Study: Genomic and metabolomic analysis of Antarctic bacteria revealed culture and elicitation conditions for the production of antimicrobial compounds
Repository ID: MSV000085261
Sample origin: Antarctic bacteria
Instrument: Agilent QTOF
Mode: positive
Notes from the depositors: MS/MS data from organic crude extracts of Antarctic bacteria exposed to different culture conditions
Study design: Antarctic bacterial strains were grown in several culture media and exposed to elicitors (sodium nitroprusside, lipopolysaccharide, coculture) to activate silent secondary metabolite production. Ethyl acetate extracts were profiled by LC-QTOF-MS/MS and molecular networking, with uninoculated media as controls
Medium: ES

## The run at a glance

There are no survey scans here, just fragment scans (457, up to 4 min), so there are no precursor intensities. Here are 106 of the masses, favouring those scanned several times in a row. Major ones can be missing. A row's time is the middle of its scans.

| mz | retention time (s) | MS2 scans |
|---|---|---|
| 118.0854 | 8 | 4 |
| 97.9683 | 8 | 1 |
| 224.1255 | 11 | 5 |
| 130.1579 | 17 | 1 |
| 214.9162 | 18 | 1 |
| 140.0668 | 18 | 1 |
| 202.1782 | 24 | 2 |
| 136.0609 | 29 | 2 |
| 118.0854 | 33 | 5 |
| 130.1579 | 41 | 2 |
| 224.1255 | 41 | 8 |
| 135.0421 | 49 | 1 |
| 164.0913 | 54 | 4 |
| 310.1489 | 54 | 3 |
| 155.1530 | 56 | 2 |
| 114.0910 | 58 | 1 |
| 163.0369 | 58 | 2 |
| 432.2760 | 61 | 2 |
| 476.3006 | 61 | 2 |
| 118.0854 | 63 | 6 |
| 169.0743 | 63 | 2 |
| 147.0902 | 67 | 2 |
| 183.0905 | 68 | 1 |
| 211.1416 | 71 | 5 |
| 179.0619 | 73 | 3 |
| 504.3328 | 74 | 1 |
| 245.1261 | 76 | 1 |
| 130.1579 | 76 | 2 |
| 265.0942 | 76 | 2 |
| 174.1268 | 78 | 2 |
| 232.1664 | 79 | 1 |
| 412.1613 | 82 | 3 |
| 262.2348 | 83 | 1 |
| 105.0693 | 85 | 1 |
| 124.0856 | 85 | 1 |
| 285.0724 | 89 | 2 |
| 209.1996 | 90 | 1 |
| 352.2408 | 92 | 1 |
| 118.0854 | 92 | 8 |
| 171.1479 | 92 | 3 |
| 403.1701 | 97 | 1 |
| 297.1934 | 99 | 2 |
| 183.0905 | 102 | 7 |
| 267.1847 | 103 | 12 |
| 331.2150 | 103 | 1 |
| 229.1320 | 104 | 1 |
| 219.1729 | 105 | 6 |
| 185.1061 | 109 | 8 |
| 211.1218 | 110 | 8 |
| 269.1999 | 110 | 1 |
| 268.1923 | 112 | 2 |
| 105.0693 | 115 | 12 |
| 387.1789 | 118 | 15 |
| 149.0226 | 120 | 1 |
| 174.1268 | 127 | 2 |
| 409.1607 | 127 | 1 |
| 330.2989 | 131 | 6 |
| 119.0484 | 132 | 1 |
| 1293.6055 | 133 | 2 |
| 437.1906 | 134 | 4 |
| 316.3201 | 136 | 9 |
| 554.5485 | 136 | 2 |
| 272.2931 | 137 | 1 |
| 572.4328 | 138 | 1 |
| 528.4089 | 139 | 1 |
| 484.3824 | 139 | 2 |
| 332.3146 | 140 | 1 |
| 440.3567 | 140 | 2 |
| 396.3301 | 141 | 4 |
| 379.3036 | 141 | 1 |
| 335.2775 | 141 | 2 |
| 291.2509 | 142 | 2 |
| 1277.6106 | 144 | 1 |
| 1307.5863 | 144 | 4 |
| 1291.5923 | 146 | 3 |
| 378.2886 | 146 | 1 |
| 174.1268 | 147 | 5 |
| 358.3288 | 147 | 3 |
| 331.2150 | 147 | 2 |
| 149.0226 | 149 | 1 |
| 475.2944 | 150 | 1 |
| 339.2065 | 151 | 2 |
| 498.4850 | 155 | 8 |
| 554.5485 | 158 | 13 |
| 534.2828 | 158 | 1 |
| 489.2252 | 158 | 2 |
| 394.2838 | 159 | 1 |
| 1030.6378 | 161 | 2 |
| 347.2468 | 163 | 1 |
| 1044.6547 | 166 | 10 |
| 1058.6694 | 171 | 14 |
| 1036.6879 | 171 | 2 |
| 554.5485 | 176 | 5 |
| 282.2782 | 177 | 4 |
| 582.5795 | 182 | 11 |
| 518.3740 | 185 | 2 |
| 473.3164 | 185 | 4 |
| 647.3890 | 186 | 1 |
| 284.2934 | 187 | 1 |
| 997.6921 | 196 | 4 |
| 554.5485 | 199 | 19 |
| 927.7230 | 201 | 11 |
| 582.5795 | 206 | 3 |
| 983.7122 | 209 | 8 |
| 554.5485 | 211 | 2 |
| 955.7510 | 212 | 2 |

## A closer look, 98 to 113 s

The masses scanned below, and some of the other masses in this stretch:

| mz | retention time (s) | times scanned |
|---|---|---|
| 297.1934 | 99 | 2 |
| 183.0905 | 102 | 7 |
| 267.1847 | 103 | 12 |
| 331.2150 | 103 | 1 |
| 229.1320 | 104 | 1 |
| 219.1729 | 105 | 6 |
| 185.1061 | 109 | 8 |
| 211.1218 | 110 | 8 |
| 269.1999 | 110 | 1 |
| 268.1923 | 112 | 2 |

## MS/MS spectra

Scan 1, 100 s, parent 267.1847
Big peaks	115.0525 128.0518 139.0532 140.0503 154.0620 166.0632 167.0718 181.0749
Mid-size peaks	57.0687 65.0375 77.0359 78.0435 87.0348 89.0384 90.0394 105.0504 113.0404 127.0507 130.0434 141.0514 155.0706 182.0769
Probably not a sample metabolite as such: calcium adduct ion, CaC14H29NO+. (p = 0.55)

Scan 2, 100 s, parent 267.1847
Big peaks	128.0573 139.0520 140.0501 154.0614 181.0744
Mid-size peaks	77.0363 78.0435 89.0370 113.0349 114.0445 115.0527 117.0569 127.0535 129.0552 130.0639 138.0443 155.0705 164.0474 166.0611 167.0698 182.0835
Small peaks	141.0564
Probably not a sample metabolite as such: calcium adduct ion, CaC14H29NO+. (p = 0.55)

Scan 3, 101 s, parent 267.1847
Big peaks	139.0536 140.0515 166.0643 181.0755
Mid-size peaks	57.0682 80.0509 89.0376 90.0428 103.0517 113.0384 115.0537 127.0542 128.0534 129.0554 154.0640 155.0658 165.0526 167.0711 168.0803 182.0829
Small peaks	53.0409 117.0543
Probably not a sample metabolite as such: calcium adduct ion, CaC14H29NO+. (p = 0.55)

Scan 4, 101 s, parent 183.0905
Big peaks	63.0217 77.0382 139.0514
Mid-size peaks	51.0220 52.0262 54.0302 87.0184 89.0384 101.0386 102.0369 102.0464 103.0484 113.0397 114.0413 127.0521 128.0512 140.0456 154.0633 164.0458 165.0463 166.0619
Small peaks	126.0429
Ion C12H11N2+, likely [M+H]+ of C12H10N2; structure open. This scan alone may not settle the call. (p = 0.92).
Peak assignments:
- 154.0633 C11H8N+ (CH3N lost)
- 113.0397 C9H5+ (C3H6N2 lost)
- 101.0386 C8H5+ (C4H6N2 lost)
- 89.0384 C7H5+ (C5H6N2 lost)
- 77.0382 C6H5+
- 63.0217 C5H3+
- 51.0220 C4H3+

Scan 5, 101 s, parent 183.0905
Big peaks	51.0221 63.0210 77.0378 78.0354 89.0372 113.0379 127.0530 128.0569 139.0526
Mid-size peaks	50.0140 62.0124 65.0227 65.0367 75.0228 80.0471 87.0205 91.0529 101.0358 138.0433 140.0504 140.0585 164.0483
Ion C12H11N2+, likely [M+H]+ of C12H10N2; structure open. (p = 0.95).
Peak assignments:
- 140.0504 C10H6N+ (C2H5N lost)
- 139.0526 C11H7+ (CH4N2 lost)
- 127.0530 C10H7+ (C2H4N2 lost)
- 113.0379 C9H5+ (C3H6N2 lost)
- 91.0529 C7H7+ (C5H4N2 lost)
- 89.0372 C7H5+ (C5H6N2 lost)
- 77.0378 C6H5+
- 65.0367 C5H5+
- 51.0221 C4H3+
Structure candidates for C12H10N2 [M+H]+, most likely first:
- 5,10-dihydrophenazine, c1ccc2c(c1)Nc1ccccc1N2, p=0.07
- 9H-carbazol-3-amine, Nc1ccc2[nH]c3ccccc3c2c1, p=0.05
- none of these, p=0.88

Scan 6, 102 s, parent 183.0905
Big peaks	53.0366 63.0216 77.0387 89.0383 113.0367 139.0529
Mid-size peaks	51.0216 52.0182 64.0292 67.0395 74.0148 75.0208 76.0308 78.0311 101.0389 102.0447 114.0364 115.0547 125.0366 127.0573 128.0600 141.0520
Ion C12H11N2+, likely [M+H]+ of C12H10N2; structure open. (p = 0.95).
Peak assignments:
- 139.0529 C11H7+ (CH4N2 lost)
- 115.0547 C9H7+ (C3H4N2 lost)
- 113.0367 C9H5+ (C3H6N2 lost)
- 101.0389 C8H5+ (C4H6N2 lost)
- 89.0383 C7H5+ (C5H6N2 lost)
- 77.0387 C6H5+
- 63.0216 C5H3+
- 52.0182 C3H2N+
- 51.0216 C4H3+
Structure candidates for C12H10N2 [M+H]+, most likely first:
- 5,10-dihydrophenazine, c1ccc2c(c1)Nc1ccccc1N2, p=0.07
- 9H-carbazol-3-amine, Nc1ccc2[nH]c3ccccc3c2c1, p=0.05
- none of these, p=0.88

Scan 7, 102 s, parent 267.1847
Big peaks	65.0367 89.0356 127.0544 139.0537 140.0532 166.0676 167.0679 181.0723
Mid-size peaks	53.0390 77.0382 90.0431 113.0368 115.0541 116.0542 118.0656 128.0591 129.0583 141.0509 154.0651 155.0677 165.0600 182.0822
Probably not a sample metabolite as such: calcium adduct ion, CaC14H29NO+. (p = 0.55)

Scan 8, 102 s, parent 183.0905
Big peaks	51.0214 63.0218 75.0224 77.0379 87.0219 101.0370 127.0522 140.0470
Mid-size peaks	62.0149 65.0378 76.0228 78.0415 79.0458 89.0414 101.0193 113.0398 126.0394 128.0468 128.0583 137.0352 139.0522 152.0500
Ion C12H11N2+, likely [M+H]+ of C12H10N2; structure open. (p = 0.96).
Peak assignments:
- 152.0500 C11H6N+ (CH5N lost)
- 139.0522 C11H7+ (CH4N2 lost)
- 127.0522 C10H7+ (C2H4N2 lost)
- 113.0398 C9H5+ (C3H6N2 lost)
- 101.0370 C8H5+ (C4H6N2 lost)
- 77.0379 C6H5+
- 65.0378 C5H5+
- 63.0218 C5H3+
- 51.0214 C4H3+
Structure candidates for C12H10N2 [M+H]+, most likely first:
- 5,10-dihydrophenazine, c1ccc2c(c1)Nc1ccccc1N2, p=0.07
- 9H-carbazol-3-amine, Nc1ccc2[nH]c3ccccc3c2c1, p=0.05
- none of these, p=0.88

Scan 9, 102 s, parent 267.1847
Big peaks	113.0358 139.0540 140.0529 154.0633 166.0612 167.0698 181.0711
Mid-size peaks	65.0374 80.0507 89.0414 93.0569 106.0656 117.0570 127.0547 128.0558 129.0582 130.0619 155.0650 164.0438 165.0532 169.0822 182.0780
Probably not a sample metabolite as such: calcium adduct ion, CaC14H29NO+. (p = 0.55)

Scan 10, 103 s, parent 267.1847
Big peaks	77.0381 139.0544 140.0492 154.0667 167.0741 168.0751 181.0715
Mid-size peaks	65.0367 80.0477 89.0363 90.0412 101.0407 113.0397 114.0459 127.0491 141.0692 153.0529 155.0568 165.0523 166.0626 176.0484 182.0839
Probably not a sample metabolite as such: calcium adduct ion, CaC14H29NO+. (p = 0.55)

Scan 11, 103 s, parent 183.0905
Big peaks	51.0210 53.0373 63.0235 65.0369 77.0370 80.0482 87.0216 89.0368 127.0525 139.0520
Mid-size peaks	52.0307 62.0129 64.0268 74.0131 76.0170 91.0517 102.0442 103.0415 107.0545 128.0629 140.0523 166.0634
Ion formula probably C12H11N2+. (p = 0.57).
Peak assignments:
- 166.0634 C12H8N+ (NH3 lost)
- 127.0525 C10H7+ (C2H4N2 lost)
- 89.0368 C7H5+ (C5H6N2 lost)
- 80.0482 C5H6N+
- 77.0370 C6H5+
- 65.0369 C5H5+
- 63.0235 C5H3+
- 53.0373 C4H5+
Structure candidates for C12H10N2 [M+H]+, most likely first:
- 5,10-dihydrophenazine, c1ccc2c(c1)Nc1ccccc1N2, p=0.08
- C1=Cc2c(-c3ccccc3)n[nH]c2C1 (in silico), p=0.05
- C1=Cc2[nH]nc(-c3ccccc3)c2C1 (in silico), p=0.03
- none of these, p=0.84

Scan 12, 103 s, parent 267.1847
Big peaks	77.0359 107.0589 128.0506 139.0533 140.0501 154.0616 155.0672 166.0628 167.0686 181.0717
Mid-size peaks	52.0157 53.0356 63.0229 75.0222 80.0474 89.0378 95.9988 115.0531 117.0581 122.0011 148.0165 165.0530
The ion is C18H23N2+. This scan alone may not settle the call. Some main peaks are unassigned, so the spectrum may be mixed.

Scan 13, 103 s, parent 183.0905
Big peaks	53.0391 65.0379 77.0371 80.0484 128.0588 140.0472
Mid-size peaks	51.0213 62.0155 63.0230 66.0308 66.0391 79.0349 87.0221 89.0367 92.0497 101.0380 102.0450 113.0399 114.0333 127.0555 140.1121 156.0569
Ion C12H11N2+, likely [M+H]+ of C12H10N2; structure open. This scan alone may not settle the call. (p = 0.92).
Peak assignments:
- 101.0380 C8H5+ (C4H6N2 lost)
- 92.0497 C6H6N+ (C6H5N lost)
- 89.0367 C7H5+ (C5H6N2 lost)
- 80.0484 C5H6N+
- 77.0371 C6H5+
- 65.0379 C5H5+
- 63.0230 C5H3+
- 53.0391 C4H5+
- 51.0213 C4H3+
Structure candidates for C12H10N2 [M+H]+, most likely first:
- 5,10-dihydrophenazine, c1ccc2c(c1)Nc1ccccc1N2, p=0.07
- 9H-carbazol-3-amine, Nc1ccc2[nH]c3ccccc3c2c1, p=0.05
- none of these, p=0.88

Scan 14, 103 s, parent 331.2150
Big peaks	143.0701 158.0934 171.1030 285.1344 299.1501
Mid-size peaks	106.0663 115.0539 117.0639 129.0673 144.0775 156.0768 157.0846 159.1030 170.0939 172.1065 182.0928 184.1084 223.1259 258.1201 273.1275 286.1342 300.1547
Ion formula probably C23H27N2+. This scan alone may not settle the call. Some main peaks are unassigned, so the spectrum may be mixed.

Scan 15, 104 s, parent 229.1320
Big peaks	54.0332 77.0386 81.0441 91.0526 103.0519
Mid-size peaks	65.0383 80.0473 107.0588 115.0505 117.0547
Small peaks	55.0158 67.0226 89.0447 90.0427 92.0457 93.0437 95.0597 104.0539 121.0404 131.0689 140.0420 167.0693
Ion C14H17N2O+, likely [M+H]+ of C14H16N2O; structure open. (p = 0.79).
Peak assignments:
- 121.0404 C6H5N2O+
- 107.0588 C6H7N2+
- 95.0597 C5H7N2+
- 93.0437 C5H5N2+
- 91.0526 C7H7+
- 81.0441 C4H5N2+
- 77.0386 C6H5+
- 65.0383 C5H5+
- 54.0332 C3H4N+
Structure candidates for C14H16N2O [M+H]+, most likely first:
- 1-(3-cyclopropylimidazol-4-yl)-2-phenylethanol, OC(Cc1ccccc1)c1cncn1C1CC1, p=0.13
- none of these, p=0.87

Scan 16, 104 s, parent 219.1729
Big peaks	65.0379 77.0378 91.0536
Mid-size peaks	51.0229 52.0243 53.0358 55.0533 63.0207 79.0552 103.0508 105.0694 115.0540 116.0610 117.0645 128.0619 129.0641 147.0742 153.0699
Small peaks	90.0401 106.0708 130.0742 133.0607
The ion is C15H23O+. (p = 0.99).
Peak assignments:
- 115.0540 C9H7+
- 105.0694 C8H9+
- 91.0536 C7H7+
- 79.0552 C6H7+
- 77.0378 C6H5+
- 65.0379 C5H5+
- 55.0533 C4H7+
- 51.0229 C4H3+

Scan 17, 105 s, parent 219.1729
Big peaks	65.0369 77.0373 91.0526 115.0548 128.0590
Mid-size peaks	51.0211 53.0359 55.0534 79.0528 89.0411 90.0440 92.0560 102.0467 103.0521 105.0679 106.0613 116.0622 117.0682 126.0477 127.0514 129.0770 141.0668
The ion is C15H23O+. (p = 0.99).
Peak assignments:
- 117.0682 C9H9+
- 115.0548 C9H7+
- 105.0679 C8H9+
- 91.0526 C7H7+
- 79.0528 C6H7+
- 77.0373 C6H5+
- 65.0369 C5H5+
- 55.0534 C4H7+

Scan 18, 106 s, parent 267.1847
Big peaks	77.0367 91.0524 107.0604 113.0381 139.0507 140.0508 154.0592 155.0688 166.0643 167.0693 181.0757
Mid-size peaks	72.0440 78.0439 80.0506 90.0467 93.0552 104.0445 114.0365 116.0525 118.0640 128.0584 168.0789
Ion formula probably C18H23N2+. Some main peaks are unassigned, so the spectrum may be mixed.

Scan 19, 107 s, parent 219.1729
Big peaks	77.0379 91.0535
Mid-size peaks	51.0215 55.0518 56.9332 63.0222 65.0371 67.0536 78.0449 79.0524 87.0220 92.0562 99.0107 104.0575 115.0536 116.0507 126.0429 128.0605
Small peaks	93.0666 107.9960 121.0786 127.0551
The ion is C15H23O+. (p = 0.99).
Peak assignments:
- 115.0536 C9H7+
- 91.0535 C7H7+
- 79.0524 C6H7+
- 77.0379 C6H5+
- 67.0536 C5H7+
- 65.0371 C5H5+
- 63.0222 C5H3+
- 51.0215 C4H3+

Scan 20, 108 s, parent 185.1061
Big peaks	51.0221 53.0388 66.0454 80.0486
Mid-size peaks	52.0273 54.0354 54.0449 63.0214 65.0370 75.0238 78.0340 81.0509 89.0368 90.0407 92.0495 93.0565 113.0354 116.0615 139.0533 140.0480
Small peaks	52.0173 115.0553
Ion C12H13N2+, likely [M+H]+ of C12H12N2; structure open. (p = 0.98).
Peak assignments:
- 140.0480 C10H6N+ (C2H7N lost)
- 139.0533 C11H7+ (CH6N2 lost)
- 115.0553 C9H7+ (C3H6N2 lost)
- 92.0495 C6H6N+ (C6H7N lost)
- 89.0368 C7H5+ (C5H8N2 lost)
- 80.0486 C5H6N+
- 78.0340 C5H4N+
- 65.0370 C5H5+
- 63.0214 C5H3+
- 53.0388 C4H5+
- 52.0173 C3H2N+
- 51.0221 C4H3+

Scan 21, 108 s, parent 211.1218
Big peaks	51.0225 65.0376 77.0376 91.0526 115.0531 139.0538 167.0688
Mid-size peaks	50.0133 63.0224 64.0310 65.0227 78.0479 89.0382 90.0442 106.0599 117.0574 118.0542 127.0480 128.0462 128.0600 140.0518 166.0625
Ion C14H15N2+, likely [M+H]+ of C14H14N2; structure open. (p = 0.87).
Peak assignments:
- 139.0538 C11H7+ (C3H8N2 lost)
- 115.0531 C9H7+ (C5H8N2 lost)
- 91.0526 C7H7+
- 89.0382 C7H5+
- 77.0376 C6H5+
- 65.0376 C5H5+
- 63.0224 C5H3+
- 51.0225 C4H3+
Structure candidates for C14H14N2 [M+H]+, most likely first:
- N,N-diphenylaziridin-1-amine, c1ccc(N(c2ccccc2)N2CC2)cc1, p=0.07
- 2-ethenyl-1,1-diphenylhydrazine, C=CNN(c1ccccc1)c1ccccc1, p=0.05
- none of these, p=0.88

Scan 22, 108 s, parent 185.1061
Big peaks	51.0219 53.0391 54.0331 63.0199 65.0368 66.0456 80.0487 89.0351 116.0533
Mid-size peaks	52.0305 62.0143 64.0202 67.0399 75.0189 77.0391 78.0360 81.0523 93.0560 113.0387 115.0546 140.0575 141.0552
Ion C12H13N2+, likely [M+H]+ of C12H12N2; structure open. (p = 0.95).
Peak assignments:
- 115.0546 C9H7+ (C3H6N2 lost)
- 113.0387 C9H5+ (C3H8N2 lost)
- 80.0487 C5H6N+
- 77.0391 C6H5+
- 65.0368 C5H5+
- 54.0331 C3H4N+
- 53.0391 C4H5+
- 51.0219 C4H3+

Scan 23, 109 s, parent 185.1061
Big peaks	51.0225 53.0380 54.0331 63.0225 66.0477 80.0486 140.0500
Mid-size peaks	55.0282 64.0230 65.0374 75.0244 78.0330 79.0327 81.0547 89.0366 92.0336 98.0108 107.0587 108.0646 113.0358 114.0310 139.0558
Ion C12H13N2+, likely [M+H]+ of C12H12N2; structure open. (p = 0.97).
Peak assignments:
- 140.0500 C10H6N+ (C2H7N lost)
- 107.0587 C6H7N2+ (C6H6 lost)
- 80.0486 C5H6N+
- 78.0330 C5H4N+
- 65.0374 C5H5+
- 63.0225 C5H3+
- 55.0282 C2H3N2+
- 54.0331 C3H4N+
- 53.0380 C4H5+
- 51.0225 C4H3+

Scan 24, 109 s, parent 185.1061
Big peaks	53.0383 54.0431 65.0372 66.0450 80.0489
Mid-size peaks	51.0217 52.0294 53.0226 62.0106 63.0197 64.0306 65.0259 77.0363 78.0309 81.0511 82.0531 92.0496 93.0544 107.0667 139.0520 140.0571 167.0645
Ion C12H13N2+, likely [M+H]+ of C12H12N2; structure open. (p = 0.95).
Peak assignments:
- 92.0496 C6H6N+ (C6H7N lost)
- 80.0489 C5H6N+
- 65.0372 C5H5+
- 53.0383 C4H5+
- 51.0217 C4H3+

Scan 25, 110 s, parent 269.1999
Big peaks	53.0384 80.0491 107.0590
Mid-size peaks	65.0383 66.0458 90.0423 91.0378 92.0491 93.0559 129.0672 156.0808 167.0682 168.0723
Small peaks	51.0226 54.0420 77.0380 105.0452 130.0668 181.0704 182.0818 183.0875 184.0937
[M+H]+ of C18H24N2, probably 6PPD, CC(C)CC(C)Nc1ccc(Nc2ccccc2)cc1. (p = 0.87).
Peak assignments:
- 156.0808 C11H10N+
- 107.0590 C6H7N2+
- 105.0452 C6H5N2+
- 92.0491 C6H6N+
- 80.0491 C5H6N+
- 77.0380 C6H5+ phenyl
- 65.0383 C5H5+
- 53.0384 C4H5+
- 51.0226 C4H3+
Structure candidates for C18H24N2 [M+H]+, most likely first:
- 6PPD, CC(C)CC(C)Nc1ccc(Nc2ccccc2)cc1, p=0.87
- 4-N-hexan-2-yl-1-N-phenylbenzene-1,4-diamine, CCCCC(C)Nc1ccc(Nc2ccccc2)cc1, p=0.04
- none of these, p=0.09

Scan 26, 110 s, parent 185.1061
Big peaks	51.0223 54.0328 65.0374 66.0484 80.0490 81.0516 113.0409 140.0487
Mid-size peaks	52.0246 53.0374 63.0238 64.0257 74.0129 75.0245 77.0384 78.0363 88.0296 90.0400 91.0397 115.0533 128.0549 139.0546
Ion C12H13N2+, likely [M+H]+ of C12H12N2; structure open. (p = 0.96).
Peak assignments:
- 140.0487 C10H6N+ (C2H7N lost)
- 139.0546 C11H7+ (CH6N2 lost)
- 115.0533 C9H7+ (C3H6N2 lost)
- 80.0490 C5H6N+
- 77.0384 C6H5+
- 65.0374 C5H5+
- 63.0238 C5H3+
- 54.0328 C3H4N+
- 53.0374 C4H5+
- 51.0223 C4H3+

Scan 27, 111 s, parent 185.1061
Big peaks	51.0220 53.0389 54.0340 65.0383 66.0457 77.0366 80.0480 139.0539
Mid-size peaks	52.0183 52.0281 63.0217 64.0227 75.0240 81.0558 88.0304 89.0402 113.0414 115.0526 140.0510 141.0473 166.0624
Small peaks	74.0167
Ion C12H13N2+, likely [M+H]+ of C12H12N2; structure open. (p = 0.97).
Peak assignments:
- 139.0539 C11H7+ (CH6N2 lost)
- 115.0526 C9H7+ (C3H6N2 lost)
- 80.0480 C5H6N+
- 65.0383 C5H5+
- 63.0217 C5H3+
- 54.0340 C3H4N+
- 53.0389 C4H5+
- 52.0183 C3H2N+
- 51.0220 C4H3+

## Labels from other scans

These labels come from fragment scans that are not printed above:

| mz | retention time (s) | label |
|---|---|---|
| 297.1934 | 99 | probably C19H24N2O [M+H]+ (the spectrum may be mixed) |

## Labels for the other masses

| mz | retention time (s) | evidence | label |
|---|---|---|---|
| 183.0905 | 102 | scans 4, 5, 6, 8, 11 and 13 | probably C12H10N2 [M+H]+ |
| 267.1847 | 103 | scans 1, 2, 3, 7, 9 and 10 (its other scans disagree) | probably a calcium adduct ion |
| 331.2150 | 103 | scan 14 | tentatively C23H27N2+ (the spectrum may be mixed) |
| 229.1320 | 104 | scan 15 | probably C14H16N2O [M+H]+ |
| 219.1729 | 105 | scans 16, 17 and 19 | C15H23O+ |
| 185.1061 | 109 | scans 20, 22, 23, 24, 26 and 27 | probably C12H12N2 [M+H]+ |
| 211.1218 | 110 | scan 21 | probably C14H14N2 [M+H]+ |
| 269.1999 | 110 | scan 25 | likely 6PPD, C18H24N2 [M+H]+, usually a lab contaminant |
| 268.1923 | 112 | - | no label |